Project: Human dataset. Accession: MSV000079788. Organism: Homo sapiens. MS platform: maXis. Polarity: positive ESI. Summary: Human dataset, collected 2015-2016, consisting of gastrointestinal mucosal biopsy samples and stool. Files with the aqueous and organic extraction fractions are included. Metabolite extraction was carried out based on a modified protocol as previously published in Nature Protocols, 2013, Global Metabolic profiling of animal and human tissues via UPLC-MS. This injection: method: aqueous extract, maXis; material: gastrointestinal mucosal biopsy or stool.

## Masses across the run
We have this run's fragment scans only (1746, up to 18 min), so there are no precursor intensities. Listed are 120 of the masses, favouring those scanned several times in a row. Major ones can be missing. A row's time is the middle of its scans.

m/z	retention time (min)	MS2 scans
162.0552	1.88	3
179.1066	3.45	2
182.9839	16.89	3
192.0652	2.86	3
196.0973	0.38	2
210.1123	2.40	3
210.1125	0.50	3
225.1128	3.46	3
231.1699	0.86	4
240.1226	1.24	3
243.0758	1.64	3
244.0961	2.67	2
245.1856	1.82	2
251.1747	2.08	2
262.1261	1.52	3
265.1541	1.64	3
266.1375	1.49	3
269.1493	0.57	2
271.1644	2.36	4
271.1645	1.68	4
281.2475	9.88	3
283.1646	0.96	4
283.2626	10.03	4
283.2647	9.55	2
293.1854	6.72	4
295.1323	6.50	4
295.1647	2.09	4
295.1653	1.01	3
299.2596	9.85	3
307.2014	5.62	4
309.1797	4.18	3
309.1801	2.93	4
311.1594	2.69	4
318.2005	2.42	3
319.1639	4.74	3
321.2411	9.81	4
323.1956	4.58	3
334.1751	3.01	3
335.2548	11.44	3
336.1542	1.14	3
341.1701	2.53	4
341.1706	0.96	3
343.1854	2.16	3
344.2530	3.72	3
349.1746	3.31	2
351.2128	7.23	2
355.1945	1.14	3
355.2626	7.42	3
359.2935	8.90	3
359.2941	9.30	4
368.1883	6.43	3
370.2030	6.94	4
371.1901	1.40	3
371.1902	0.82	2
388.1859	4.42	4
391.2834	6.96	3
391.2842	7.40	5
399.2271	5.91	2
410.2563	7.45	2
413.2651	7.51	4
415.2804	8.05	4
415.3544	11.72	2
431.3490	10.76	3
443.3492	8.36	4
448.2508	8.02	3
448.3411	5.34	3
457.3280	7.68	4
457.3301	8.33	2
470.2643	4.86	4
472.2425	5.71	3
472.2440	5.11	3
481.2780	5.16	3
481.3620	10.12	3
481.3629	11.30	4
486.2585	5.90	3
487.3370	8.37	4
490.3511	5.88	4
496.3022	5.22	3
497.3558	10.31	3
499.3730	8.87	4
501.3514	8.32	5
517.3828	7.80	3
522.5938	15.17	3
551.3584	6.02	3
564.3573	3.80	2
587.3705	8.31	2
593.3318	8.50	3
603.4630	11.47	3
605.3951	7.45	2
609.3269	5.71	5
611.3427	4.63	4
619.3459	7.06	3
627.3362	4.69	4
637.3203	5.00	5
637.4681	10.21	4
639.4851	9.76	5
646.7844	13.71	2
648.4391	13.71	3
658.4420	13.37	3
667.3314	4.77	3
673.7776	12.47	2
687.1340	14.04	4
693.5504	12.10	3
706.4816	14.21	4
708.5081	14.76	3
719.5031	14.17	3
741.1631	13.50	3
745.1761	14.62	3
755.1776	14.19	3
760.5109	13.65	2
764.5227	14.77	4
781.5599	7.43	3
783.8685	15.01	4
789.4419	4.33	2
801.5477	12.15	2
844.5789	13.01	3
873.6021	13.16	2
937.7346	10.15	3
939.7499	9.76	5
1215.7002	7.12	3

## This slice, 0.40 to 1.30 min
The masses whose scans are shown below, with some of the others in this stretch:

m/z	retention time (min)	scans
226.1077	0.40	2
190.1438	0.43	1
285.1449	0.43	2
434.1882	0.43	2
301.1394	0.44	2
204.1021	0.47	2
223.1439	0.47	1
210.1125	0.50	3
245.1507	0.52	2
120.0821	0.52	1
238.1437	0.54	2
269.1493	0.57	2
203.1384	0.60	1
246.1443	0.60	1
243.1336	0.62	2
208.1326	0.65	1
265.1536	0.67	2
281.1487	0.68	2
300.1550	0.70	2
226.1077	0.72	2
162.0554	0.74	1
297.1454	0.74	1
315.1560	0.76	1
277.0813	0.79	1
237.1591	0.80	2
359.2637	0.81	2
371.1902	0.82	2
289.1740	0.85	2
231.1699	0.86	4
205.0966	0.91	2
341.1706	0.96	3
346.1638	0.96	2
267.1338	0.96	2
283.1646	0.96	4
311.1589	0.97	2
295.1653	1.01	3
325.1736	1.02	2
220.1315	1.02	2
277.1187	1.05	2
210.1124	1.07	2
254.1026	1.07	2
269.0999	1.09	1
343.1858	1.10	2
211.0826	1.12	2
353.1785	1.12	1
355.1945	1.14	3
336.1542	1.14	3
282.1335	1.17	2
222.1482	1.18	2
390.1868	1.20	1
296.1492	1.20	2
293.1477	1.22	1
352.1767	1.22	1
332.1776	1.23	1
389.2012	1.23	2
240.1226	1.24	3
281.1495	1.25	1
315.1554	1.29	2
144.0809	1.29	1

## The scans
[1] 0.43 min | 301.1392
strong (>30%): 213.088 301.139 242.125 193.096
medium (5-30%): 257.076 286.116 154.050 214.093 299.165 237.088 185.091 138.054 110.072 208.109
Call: C13H21N2O6+; most likely C13H20N2O6 as [M+H]+. No structure assigned.

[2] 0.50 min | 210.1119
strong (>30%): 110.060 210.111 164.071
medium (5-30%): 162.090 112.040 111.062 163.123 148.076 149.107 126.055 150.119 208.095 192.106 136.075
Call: C11H16NO3+; most likely C11H15NO3 as [M+H]+. No structure assigned.
Possible structures for C11H15NO3 [M+H]+ (probability): p-Lactophenetide, CCOc1ccc(NC(=O)C(C)O)cc1, p=0.25; N-[4-(3-hydroxypropoxy)phenyl]acetamide, CC(=O)Nc1ccc(OCCCO)cc1, p=0.04; not listed, p=0.71
Assigned peaks: 210.111 precursor; 164.071 C9H10NO2+ (loss of C2H6O); 162.090 C10H12NO+ (loss of CH4O2); 148.076 C9H10NO+ (loss of C2H6O2); 136.075 C8H10NO+ (loss of C3H6O2); 126.055 C6H8NO2+ (loss of C5H8O); 112.040 C5H6NO2+ (loss of C6H10O); 110.060 C6H8NO+

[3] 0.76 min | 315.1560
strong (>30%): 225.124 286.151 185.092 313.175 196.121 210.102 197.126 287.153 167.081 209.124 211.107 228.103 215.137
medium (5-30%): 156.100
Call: Not annotated.

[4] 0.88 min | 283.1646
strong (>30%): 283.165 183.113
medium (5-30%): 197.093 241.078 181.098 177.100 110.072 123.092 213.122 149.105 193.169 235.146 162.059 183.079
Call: Best ion formula, uncertain: C14H23N2O4+.
Assigned peaks: 283.165 precursor; 213.122 C10H17N2O3+ (loss of C4H6O); 183.113 C9H15N2O2+; 123.092 C7H11N2+

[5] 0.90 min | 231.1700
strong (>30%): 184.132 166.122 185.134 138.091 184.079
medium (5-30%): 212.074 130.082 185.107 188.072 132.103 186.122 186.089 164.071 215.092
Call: Unassigned.

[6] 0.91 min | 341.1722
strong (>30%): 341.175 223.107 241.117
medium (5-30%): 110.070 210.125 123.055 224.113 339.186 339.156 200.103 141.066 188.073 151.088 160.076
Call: Fragments with one fitting formula: 141.066 C6H9N2O2+, 123.055 C6H7N2O+.

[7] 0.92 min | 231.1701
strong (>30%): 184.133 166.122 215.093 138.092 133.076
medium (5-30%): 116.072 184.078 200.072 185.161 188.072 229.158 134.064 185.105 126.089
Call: Best ion formula, uncertain: C11H23N2O3+.

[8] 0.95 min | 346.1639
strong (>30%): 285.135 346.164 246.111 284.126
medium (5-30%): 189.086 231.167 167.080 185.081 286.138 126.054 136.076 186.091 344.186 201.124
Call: Best ion formula, uncertain: C19H24NO5+.

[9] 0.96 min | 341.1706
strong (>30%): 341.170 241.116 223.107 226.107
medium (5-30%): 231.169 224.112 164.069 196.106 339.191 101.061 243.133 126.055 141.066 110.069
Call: Best ion formula, uncertain: C16H25N2O6+. A better scan would help confirm this.

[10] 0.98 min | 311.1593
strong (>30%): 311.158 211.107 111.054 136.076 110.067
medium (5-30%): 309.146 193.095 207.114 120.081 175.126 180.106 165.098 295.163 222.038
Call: Best ion formula, uncertain: C15H23N2O5+. A better scan would help confirm this.

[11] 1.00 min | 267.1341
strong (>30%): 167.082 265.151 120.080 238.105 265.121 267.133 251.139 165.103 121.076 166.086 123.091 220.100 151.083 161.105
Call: Best ion formula, uncertain: C13H19N2O4+. The call may need more than this one scan.

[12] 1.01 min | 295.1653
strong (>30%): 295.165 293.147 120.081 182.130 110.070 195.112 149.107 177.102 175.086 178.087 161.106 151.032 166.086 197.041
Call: Best ion formula, uncertain: C15H23N2O4+. A better scan would help confirm this.

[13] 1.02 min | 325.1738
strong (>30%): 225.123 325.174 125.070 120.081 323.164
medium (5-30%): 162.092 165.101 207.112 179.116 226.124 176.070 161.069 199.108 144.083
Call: Best ion formula, uncertain: C16H25N2O5+. A better scan would help confirm this.

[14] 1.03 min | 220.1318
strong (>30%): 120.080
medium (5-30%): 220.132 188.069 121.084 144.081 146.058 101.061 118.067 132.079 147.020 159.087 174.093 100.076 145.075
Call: Best ion formula, uncertain: C13H18NO2+. A better scan would help confirm this. Much of the strong signal is not assigned to this ion.

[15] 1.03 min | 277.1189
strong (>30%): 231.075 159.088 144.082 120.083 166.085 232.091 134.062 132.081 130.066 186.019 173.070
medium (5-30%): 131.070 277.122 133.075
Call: Best ion formula, uncertain: C14H17N2O4+. A better scan would help confirm this.

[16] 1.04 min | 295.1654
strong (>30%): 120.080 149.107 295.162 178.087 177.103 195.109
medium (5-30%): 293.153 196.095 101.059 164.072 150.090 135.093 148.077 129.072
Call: Mass differences fit C6H10O4 to 149.107. Fragments with one fitting formula: 149.107 C9H13N2+, 120.080 C8H10N+, 101.059 C5H9O2+. Often a marker: 120.080 (phenylalanine immonium); isomers are possible.

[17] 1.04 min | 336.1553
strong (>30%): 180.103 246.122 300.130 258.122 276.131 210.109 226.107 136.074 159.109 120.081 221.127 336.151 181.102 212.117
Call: Best ion formula, uncertain: C16H22N3O5+. A better scan would help confirm this.

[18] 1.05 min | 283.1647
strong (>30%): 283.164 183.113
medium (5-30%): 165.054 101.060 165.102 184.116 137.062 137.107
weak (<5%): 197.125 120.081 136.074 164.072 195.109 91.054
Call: C14H23N2O4+; most likely C14H22N2O4 as [M+H]+. No structure assigned.
Assigned peaks: 283.164 precursor; 183.113 C9H15N2O2+; 165.102 C9H13N2O+; 165.054 C9H9O3+; 137.107 C8H13N2+; 120.081 C8H10N+; 101.060 C5H9O2+; 91.054 C7H7+

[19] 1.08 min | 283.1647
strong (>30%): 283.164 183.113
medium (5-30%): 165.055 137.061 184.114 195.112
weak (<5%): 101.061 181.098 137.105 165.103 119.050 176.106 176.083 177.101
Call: Best ion formula, uncertain: C14H23N2O4+.
Assigned peaks: 283.164 precursor; 195.112 C10H15N2O2+ (loss of C4H8O2); 183.113 C9H15N2O2+; 181.098 C9H13N2O2+; 165.103 C9H13N2O+; 165.055 C9H9O3+

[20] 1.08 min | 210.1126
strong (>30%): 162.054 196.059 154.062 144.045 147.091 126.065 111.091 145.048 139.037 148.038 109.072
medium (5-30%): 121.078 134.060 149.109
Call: Best ion formula, uncertain: C11H16NO3+. A better scan would help confirm this. Much of the strong signal is not assigned to this ion.

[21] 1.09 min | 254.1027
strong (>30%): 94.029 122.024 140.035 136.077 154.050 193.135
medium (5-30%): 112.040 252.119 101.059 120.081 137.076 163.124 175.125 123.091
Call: Best ion formula, uncertain: C12H16NO5+. A better scan would help confirm this.

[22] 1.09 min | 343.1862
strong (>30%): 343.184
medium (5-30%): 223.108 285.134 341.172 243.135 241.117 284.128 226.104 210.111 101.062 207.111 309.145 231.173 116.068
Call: Unassigned.

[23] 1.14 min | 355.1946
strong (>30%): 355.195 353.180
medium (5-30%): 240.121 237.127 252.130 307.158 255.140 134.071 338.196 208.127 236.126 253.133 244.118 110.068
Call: Fragments with one fitting formula: 134.071 C7H8N3+.

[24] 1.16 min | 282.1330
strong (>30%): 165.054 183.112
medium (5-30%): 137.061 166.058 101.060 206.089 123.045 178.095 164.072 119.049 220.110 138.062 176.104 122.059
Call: The ion is C14H20NO5+.
Assigned peaks: 165.054 C9H9O3+; 123.045 C7H7O2+; 119.049 C8H7O+; 101.060 C5H9O2+

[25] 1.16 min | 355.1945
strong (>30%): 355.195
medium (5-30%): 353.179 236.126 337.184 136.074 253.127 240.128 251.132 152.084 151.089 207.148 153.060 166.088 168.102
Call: Mass differences fit H2O to 337.184.

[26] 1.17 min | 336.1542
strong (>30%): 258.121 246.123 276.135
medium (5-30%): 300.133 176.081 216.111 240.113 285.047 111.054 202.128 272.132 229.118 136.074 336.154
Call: C16H22N3O5+; most likely C16H21N3O5 as [M+H]+. No structure assigned.
Assigned peaks: 336.154 precursor; 300.133 C16H18N3O3+ (loss of 2 H2O); 276.135 C14H18N3O3+ (loss of C2H4O2); 258.121 C11H18N2O5+•; 246.123 C13H16N3O2+ (loss of C3H6O3); 240.113 C14H14N3O+; 229.118 C10H17N2O4+; 176.081 C9H10N3O+; 111.054 C5H7N2O+

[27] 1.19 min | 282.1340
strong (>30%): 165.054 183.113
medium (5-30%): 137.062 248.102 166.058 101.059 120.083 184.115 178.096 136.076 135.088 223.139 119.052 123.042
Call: Best ion formula, uncertain: C14H20NO5+. A better scan would help confirm this.

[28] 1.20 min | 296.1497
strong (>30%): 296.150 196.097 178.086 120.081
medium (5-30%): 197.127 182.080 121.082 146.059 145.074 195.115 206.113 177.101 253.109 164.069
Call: Best ion formula, uncertain: C15H22NO5+. A better scan would help confirm this.

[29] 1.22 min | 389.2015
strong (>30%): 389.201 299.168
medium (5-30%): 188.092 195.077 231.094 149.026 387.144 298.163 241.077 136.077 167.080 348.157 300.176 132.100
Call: Unknown.

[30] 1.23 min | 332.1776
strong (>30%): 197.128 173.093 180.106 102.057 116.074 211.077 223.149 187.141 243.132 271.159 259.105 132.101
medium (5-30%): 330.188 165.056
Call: Not annotated.

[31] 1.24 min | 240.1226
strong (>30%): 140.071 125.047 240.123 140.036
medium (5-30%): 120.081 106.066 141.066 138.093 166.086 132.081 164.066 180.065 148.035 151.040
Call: Best ion formula, uncertain: C12H18NO4+.

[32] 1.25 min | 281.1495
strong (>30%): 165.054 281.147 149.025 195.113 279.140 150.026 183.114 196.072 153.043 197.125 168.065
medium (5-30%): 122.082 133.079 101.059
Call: Fragments with one fitting formula: 168.065 C8H10NO3+.

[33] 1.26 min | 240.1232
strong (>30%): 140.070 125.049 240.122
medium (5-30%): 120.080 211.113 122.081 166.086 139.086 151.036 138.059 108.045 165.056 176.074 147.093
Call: Best ion formula, uncertain: C12H18NO4+. A better scan would help confirm this.

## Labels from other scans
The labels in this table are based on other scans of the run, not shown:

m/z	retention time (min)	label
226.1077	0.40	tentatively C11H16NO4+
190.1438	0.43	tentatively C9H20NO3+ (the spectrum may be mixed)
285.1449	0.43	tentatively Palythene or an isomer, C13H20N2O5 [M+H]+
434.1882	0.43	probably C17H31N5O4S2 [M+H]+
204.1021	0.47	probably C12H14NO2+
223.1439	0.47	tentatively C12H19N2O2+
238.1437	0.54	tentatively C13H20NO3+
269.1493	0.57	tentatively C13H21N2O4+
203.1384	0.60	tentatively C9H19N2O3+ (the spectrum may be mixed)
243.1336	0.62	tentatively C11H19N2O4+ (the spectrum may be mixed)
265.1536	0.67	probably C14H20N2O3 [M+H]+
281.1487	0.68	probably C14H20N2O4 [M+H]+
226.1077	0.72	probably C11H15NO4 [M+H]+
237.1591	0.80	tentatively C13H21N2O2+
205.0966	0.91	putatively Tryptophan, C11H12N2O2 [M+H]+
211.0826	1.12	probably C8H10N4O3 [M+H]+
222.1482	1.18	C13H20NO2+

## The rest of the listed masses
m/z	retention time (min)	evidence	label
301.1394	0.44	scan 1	probably C13H20N2O6 [M+H]+
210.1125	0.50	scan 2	probably C11H15NO3 [M+H]+
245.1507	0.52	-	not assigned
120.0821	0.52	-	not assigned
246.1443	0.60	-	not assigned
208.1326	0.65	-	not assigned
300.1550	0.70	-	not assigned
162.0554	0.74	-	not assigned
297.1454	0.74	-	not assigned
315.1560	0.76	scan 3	not assigned
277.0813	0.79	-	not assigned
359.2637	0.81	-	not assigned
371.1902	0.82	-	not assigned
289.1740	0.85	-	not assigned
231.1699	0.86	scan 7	tentatively C11H23N2O3+
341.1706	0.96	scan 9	tentatively C16H25N2O6+
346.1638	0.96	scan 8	tentatively C19H24NO5+
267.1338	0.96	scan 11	tentatively C13H19N2O4+
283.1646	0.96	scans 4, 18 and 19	probably C14H22N2O4 [M+H]+
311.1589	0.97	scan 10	tentatively C15H23N2O5+
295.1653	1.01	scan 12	tentatively C15H23N2O4+
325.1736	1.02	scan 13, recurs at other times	tentatively C16H25N2O5+ (perhaps background, or a peak's tail)
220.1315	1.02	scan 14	tentatively C13H18NO2+ (the spectrum may be mixed)
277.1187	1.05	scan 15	tentatively C14H17N2O4+
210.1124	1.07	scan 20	tentatively C11H16NO3+ (the spectrum may be mixed)
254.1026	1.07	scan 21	tentatively C12H16NO5+
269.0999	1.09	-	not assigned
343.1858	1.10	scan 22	not assigned
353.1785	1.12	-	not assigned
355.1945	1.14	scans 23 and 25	not assigned
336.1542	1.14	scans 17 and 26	probably C16H21N3O5 [M+H]+
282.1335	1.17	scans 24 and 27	C14H20NO5+
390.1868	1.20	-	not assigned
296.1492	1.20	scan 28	tentatively C15H22NO5+
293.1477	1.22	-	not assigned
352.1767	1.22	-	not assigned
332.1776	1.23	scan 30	not assigned
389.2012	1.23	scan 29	not assigned
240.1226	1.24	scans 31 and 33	tentatively C12H18NO4+
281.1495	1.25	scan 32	not assigned
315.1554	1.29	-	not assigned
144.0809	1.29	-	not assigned